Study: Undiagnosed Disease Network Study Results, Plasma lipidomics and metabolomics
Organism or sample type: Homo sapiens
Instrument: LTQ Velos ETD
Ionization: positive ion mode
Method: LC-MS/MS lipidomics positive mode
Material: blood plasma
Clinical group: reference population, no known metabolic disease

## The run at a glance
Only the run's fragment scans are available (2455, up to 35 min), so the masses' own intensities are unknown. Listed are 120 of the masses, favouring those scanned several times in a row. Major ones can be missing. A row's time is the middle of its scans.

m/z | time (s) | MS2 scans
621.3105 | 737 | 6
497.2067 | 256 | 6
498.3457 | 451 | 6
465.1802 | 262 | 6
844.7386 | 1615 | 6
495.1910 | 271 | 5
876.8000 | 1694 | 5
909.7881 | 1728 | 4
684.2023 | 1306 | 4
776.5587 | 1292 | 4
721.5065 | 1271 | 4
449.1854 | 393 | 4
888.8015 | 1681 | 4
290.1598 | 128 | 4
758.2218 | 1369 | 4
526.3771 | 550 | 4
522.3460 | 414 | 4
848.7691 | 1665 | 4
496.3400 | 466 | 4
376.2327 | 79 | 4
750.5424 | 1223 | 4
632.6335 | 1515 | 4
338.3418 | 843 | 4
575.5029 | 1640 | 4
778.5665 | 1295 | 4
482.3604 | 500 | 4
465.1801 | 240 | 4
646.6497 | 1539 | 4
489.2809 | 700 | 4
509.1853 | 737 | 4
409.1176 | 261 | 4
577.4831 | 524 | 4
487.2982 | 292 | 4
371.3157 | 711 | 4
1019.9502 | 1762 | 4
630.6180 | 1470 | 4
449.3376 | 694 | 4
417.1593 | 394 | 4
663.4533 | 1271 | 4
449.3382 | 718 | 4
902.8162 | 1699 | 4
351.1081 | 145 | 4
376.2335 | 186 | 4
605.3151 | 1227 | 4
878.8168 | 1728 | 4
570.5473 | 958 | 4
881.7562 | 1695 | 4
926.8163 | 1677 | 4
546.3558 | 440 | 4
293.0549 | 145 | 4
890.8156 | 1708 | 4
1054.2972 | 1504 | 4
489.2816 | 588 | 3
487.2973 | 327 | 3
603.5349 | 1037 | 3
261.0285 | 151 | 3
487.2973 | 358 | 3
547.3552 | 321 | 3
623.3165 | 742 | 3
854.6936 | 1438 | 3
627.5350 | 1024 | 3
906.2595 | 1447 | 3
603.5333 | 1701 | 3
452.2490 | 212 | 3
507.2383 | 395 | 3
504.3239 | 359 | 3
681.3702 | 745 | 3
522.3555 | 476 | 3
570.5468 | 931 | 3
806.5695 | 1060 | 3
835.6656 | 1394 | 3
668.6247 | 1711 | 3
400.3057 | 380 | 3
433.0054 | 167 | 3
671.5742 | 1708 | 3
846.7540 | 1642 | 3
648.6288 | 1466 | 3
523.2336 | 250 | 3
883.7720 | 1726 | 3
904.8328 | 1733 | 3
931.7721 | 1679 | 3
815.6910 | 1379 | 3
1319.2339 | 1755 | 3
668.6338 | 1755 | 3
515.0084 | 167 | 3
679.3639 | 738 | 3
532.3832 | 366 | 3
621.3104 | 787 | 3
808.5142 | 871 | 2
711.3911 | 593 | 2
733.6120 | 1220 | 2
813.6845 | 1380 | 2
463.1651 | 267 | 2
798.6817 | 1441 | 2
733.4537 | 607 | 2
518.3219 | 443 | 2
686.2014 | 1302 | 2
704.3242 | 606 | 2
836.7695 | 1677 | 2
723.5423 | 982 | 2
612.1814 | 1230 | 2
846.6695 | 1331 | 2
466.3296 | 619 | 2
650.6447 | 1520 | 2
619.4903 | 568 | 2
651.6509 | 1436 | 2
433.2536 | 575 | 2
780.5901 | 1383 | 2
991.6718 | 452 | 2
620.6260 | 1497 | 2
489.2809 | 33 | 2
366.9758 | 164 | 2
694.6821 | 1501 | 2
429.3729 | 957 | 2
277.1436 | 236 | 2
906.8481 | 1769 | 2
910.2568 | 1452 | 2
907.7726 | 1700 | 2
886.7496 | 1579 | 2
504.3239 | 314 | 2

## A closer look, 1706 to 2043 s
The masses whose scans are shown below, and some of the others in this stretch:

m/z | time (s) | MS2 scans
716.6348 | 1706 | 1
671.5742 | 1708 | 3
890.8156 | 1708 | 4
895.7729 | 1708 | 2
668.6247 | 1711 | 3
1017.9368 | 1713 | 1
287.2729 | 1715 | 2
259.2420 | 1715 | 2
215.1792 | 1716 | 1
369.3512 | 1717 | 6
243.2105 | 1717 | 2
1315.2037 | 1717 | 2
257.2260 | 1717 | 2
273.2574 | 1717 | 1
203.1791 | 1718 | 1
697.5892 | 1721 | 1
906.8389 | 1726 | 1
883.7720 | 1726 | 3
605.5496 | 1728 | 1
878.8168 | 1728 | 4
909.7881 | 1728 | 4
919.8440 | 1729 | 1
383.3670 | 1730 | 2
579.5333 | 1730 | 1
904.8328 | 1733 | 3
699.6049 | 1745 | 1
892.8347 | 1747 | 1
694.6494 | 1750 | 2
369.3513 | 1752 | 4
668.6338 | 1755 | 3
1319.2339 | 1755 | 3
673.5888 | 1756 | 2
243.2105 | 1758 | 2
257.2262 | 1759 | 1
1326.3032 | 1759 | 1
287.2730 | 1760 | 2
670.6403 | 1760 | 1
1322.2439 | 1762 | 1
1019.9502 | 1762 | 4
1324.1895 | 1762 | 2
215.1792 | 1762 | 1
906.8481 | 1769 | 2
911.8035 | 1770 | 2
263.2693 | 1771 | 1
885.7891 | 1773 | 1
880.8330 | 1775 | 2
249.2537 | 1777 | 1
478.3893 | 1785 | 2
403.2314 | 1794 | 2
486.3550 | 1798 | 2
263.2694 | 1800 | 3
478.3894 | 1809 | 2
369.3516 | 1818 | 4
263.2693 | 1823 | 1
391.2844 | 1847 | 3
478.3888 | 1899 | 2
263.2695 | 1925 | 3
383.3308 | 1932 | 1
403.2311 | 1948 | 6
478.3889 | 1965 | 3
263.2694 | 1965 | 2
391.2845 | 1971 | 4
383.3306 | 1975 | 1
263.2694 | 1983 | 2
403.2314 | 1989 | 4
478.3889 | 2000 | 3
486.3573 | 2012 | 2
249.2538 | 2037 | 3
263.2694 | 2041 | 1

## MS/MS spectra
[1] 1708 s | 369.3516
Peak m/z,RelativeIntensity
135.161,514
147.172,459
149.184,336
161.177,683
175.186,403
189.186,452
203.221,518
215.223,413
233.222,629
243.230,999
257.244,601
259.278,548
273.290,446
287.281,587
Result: Ion formula C27H45+; adduct and structure open. A better scan would help confirm this. Much of the strong signal is not assigned to this ion.

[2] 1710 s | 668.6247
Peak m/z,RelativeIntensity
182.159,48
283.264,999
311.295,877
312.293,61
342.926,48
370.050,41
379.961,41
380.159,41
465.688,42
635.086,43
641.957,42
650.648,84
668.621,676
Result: Tentatively the lipid CE 18:2 (C45H76O2, [M+NH4]+). What was isolated is the M+2 isotope of that ion.

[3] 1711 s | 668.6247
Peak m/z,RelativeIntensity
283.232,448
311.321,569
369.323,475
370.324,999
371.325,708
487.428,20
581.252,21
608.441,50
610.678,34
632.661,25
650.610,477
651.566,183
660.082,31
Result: Tentative composition C45H80NO2+. What was isolated is the M+2 isotope of that ion.

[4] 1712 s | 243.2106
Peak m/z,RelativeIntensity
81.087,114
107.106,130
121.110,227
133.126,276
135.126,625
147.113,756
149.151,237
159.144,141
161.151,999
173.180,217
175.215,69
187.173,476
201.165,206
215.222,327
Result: Ion formula C18H27+; adduct and structure open. A better scan would help confirm this. Much of the strong signal is not assigned to this ion.

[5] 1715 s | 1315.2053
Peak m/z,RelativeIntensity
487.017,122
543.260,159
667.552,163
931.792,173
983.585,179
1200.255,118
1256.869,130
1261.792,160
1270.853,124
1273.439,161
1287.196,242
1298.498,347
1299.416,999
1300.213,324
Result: Ion formula C90H156NO4+; adduct and structure open. Another ion of the same compound would help confirm this. Much of the strong signal is not assigned to this ion.

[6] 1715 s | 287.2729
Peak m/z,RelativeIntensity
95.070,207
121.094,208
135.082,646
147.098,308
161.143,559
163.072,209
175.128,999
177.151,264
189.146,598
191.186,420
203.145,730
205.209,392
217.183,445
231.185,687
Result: Ion formula C21H35+; adduct and structure open. A better scan would help confirm this. Much of the strong signal is not assigned to this ion.

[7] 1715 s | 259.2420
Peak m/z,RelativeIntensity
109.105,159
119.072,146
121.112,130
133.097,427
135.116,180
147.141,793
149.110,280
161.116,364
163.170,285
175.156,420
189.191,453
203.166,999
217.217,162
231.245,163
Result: Ion formula C19H31+; adduct and structure open. A better scan would help confirm this. Much of the strong signal is not assigned to this ion.

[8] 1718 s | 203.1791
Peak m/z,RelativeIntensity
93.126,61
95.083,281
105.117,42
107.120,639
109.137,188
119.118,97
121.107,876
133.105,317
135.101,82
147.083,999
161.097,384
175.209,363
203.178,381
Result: Tentative composition C15H23+. A better scan would help confirm this. Much of the strong signal is not assigned to this ion.

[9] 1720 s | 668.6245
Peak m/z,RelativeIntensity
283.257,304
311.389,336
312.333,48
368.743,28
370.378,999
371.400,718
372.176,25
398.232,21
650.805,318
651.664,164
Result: Tentative composition C45H80NO2+. What was isolated is the M+2 isotope of that ion.

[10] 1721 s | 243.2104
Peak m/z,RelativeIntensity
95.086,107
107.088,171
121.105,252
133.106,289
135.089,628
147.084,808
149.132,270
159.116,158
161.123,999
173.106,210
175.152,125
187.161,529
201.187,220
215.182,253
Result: Ion formula C18H27+; adduct and structure open. A better scan would help confirm this. Much of the strong signal is not assigned to this ion.

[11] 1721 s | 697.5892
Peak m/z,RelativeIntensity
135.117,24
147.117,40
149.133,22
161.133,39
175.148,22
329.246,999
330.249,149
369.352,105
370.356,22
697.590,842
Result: C47H78NaO2+; most likely C47H78O2 as [M+Na]+. No structure assigned.

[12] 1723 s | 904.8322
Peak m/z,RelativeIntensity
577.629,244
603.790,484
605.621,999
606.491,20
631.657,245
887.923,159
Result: Ion formula C57H110NO6+; adduct and structure open.

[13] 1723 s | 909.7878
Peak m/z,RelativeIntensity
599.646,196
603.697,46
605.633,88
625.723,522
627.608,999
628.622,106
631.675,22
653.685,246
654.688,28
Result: C57H106NaO6+; most likely C57H106O6 as [M+Na]+. No structure assigned. Likely class: Glycerolipids. A better scan would help confirm this.

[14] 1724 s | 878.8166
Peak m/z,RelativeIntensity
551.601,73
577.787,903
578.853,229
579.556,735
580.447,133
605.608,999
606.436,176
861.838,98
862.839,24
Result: Tentative composition C55H108NO6+. A better scan would help confirm this.

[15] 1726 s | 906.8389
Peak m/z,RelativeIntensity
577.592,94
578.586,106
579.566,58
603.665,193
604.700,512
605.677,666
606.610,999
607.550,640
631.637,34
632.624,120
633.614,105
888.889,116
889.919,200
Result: Tentative composition C57H110NO6+. What was isolated is the M+2 isotope of that ion.

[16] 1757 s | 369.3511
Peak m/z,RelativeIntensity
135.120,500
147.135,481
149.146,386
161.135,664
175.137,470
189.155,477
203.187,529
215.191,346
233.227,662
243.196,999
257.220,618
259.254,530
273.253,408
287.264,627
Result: Tentative composition C27H45+. A better scan would help confirm this. Much of the strong signal is not assigned to this ion.

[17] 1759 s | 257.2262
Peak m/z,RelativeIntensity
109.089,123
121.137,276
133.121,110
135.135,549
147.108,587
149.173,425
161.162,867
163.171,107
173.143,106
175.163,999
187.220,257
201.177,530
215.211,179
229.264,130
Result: Ion formula C19H29+; adduct and structure open. A better scan would help confirm this. Much of the strong signal is not assigned to this ion.

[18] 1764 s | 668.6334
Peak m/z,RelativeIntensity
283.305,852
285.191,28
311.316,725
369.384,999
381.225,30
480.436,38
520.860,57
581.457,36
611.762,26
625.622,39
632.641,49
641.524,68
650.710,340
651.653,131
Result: Ion formula C45H82NO2+; adduct and structure open. A better scan would help confirm this. Much of the strong signal is not assigned to this ion.

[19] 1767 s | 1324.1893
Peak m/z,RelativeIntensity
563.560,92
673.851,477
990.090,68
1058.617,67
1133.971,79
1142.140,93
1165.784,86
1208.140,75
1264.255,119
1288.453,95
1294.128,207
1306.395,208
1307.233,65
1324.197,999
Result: Tentative composition C90H156NaO4+. Another ion of the same compound would help confirm this.

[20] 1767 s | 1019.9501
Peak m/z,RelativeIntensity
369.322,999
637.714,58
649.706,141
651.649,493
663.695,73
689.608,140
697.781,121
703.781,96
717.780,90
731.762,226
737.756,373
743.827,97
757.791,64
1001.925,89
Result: Tentative composition C72H123O2+. A better scan would help confirm this.

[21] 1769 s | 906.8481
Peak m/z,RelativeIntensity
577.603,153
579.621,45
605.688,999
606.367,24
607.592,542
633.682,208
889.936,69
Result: Tentative composition C57H112NO6+. A better scan would help confirm this.

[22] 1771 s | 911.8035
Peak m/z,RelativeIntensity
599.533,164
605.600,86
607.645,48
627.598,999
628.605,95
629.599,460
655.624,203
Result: Ion formula C57H108NaO6+; adduct and structure open. A better scan would help confirm this.

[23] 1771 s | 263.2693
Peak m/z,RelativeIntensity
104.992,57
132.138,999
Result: Tentative composition C14H35N2O2+.

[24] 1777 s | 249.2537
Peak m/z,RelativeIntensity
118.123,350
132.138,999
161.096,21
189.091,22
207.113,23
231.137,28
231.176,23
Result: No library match. No confident formula. Fragments with one fitting formula: 132.138 C7H18NO+, 118.123 C6H16NO+.

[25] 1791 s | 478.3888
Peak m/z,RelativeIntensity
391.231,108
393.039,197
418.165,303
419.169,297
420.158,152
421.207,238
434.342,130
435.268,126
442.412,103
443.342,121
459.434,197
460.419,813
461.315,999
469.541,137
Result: Tentative composition C29H52NO4+. A better scan would help confirm this.

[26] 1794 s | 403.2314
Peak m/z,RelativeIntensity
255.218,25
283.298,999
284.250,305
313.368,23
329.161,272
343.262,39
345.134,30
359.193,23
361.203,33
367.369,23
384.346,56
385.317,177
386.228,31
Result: Tentative composition C20H35O8+. A better scan would help confirm this.

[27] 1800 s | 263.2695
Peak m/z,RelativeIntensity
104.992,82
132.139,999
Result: Tentative composition C14H35N2O2+.

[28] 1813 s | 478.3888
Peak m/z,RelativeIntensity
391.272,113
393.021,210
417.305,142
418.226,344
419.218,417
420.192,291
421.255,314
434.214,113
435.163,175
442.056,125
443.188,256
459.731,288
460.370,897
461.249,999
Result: Tentative composition C29H52NO4+. A better scan would help confirm this.

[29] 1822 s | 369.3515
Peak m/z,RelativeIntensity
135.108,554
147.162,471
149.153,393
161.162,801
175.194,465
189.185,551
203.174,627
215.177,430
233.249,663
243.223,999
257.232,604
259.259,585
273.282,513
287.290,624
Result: Tentative composition C27H45+. A better scan would help confirm this. Much of the strong signal is not assigned to this ion.

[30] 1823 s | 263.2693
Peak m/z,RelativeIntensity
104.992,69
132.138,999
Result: Tentative composition C14H35N2O2+.

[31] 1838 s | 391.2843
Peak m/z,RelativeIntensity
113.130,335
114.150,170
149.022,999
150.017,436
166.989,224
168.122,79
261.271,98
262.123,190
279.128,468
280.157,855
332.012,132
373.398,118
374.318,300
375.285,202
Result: C24H39O4+; most likely C24H38O4 as [M+H]+. No structure assigned. Much of the strong signal is not assigned to this ion.

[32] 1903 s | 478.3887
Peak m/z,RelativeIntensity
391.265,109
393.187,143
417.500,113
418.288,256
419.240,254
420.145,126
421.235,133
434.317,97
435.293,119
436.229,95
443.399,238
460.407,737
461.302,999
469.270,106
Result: Tentative composition C29H52NO4+. A better scan would help confirm this.

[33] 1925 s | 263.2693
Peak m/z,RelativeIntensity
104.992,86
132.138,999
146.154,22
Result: Tentative composition C14H35N2O2+.

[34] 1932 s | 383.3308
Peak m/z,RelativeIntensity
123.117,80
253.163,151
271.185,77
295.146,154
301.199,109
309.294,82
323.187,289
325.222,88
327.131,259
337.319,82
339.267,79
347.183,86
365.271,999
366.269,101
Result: Tentative composition C27H43O+. A better scan would help confirm this.

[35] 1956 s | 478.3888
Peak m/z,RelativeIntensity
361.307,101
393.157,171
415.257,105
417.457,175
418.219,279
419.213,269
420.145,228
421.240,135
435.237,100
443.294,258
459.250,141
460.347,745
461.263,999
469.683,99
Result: Tentative composition C29H52NO4+.

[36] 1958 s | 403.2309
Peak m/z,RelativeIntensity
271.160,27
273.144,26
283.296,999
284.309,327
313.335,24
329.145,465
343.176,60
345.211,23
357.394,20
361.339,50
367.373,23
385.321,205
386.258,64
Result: Tentative composition C20H35O8+. A better scan would help confirm this.

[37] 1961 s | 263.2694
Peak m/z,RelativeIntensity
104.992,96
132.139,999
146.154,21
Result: Tentative composition C14H35N2O2+.

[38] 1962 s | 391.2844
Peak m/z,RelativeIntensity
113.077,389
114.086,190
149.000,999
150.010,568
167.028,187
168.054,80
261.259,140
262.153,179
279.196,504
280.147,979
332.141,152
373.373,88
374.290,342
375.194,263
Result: Tentative composition C24H39O4+. Much of the strong signal is not assigned to this ion.

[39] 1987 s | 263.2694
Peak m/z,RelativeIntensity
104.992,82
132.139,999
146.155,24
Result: Tentative composition C14H35N2O2+.

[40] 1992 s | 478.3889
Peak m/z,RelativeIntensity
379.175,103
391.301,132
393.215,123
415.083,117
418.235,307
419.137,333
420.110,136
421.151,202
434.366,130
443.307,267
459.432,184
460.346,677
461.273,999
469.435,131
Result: Tentative composition C29H52NO4+.

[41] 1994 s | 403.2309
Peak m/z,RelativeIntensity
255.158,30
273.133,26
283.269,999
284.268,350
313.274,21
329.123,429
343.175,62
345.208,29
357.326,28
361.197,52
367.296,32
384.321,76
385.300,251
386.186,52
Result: Tentative composition C20H35O8+. A better scan would help confirm this.

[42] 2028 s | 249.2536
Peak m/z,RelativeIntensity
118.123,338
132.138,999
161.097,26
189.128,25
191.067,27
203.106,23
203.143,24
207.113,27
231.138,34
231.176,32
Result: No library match. No confident formula. Fragments with one fitting formula: 132.138 C7H18NO+, 118.123 C6H16NO+.

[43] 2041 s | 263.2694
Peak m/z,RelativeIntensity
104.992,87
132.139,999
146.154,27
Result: Tentative composition C14H35N2O2+.

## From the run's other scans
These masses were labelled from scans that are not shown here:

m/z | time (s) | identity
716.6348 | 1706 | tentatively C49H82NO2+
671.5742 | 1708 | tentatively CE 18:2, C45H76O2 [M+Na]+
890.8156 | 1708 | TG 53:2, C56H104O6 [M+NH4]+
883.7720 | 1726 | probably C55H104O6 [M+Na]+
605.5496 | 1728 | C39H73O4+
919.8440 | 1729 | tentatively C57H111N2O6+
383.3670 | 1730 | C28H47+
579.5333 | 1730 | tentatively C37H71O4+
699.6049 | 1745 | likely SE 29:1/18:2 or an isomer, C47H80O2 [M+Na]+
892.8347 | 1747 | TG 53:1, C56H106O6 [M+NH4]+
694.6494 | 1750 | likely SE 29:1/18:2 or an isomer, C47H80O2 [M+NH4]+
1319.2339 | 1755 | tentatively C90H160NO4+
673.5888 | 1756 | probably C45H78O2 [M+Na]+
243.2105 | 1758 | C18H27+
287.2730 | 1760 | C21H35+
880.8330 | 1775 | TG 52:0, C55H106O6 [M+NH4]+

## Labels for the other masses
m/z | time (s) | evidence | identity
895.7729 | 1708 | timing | probably [M+Na]+ of the molecule that gives 890.8156 (TG 53:2)
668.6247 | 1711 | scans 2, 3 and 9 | perhaps an isotope peak of C45H80NO2+
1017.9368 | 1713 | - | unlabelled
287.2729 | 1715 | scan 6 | probably C21H35+ (the spectrum may be mixed)
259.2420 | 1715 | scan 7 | probably C19H31+ (the spectrum may be mixed)
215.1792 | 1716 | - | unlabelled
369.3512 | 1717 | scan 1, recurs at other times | probably C27H45+ (the spectrum may be mixed) (perhaps background, or a peak's tail)
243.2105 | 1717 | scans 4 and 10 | probably C18H27+ (the spectrum may be mixed)
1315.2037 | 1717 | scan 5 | probably C90H156NO4+ (the spectrum may be mixed)
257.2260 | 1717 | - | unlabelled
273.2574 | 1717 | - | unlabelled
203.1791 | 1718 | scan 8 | tentatively C15H23+ (the spectrum may be mixed)
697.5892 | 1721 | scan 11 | probably C47H78O2 [M+Na]+
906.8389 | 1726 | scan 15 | perhaps an isotope peak of C57H110NO6+
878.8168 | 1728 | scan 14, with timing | probably [M+NH4]+ of the molecule that gives 883.7720 (C55H104O6)
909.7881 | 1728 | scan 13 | probably C57H106O6 [M+Na]+
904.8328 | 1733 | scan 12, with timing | probably [M+NH4]+ of the molecule that gives 909.7881 (C57H106O6)
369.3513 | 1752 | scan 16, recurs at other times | tentatively C27H45+ (the spectrum may be mixed) (perhaps background, or a peak's tail)
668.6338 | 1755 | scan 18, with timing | probably [M+NH4]+ of the molecule that gives 673.5888 (C45H78O2)
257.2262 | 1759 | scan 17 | probably C19H29+ (the spectrum may be mixed)
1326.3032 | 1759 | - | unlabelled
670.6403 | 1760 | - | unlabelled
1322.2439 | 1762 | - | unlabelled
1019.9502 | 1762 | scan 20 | tentatively C72H123O2+
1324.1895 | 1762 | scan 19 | tentatively C90H156NaO4+
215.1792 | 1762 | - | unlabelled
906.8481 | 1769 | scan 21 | tentatively C57H112NO6+
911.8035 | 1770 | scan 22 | probably C57H108NaO6+
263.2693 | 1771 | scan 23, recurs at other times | tentatively C14H35N2O2+ (perhaps background, or a peak's tail)
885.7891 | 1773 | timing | probably [M+Na]+ of the molecule that gives 880.8330 (TG 52:0)
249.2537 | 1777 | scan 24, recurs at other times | unlabelled (perhaps background, or a peak's tail)
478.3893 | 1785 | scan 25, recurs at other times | tentatively C29H52NO4+ (perhaps background, or a peak's tail)
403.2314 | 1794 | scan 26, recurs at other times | tentatively C20H35O8+ (perhaps background, or a peak's tail)
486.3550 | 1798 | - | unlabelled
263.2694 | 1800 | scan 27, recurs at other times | tentatively C14H35N2O2+ (perhaps background, or a peak's tail)
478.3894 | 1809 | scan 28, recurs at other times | tentatively C29H52NO4+ (perhaps background, or a peak's tail)
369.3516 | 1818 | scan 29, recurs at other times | tentatively C27H45+ (the spectrum may be mixed) (perhaps background, or a peak's tail)
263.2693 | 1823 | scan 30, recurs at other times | tentatively C14H35N2O2+ (perhaps background, or a peak's tail)
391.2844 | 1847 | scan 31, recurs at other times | probably C24H38O4 [M+H]+ (the spectrum may be mixed) (perhaps background, or a peak's tail)
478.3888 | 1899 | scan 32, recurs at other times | tentatively C29H52NO4+ (perhaps background, or a peak's tail)
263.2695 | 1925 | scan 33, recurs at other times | tentatively C14H35N2O2+ (perhaps background, or a peak's tail)
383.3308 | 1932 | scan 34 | tentatively C27H43O+
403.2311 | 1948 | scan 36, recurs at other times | tentatively C20H35O8+ (perhaps background, or a peak's tail)
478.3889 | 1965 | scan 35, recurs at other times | tentatively C29H52NO4+ (perhaps background, or a peak's tail)
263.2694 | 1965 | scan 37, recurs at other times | tentatively C14H35N2O2+ (perhaps background, or a peak's tail)
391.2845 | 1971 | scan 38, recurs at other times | tentatively C24H39O4+ (the spectrum may be mixed) (perhaps background, or a peak's tail)
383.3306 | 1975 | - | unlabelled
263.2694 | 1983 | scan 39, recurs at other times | tentatively C14H35N2O2+ (perhaps background, or a peak's tail)
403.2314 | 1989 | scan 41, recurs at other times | tentatively C20H35O8+ (perhaps background, or a peak's tail)
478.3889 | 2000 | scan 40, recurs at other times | tentatively C29H52NO4+ (perhaps background, or a peak's tail)
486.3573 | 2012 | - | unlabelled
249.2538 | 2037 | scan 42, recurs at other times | unlabelled (perhaps background, or a peak's tail)
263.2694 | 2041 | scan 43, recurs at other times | tentatively C14H35N2O2+ (perhaps background, or a peak's tail)

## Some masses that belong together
- At 1708 s, 2 masses probably come from one molecule, TG 53:2 (C56H104O6): 890.8156 [M+NH4]+ and 895.7729 [M+Na]+.
- At 1726 s, 2 masses probably come from one molecule, C55H104O6: 883.7720 [M+Na]+ and 878.8168 [M+NH4]+.
- At 1728 s, 2 masses probably come from one molecule, C57H106O6: 909.7881 [M+Na]+ and 904.8328 [M+NH4]+.
- At 1756 s, 2 masses probably come from one molecule, C45H78O2: 673.5888 [M+Na]+ and 668.6338 [M+NH4]+.
- At 1775 s, 2 masses probably come from one molecule, TG 52:0 (C55H106O6): 880.8330 [M+NH4]+ and 885.7891 [M+Na]+.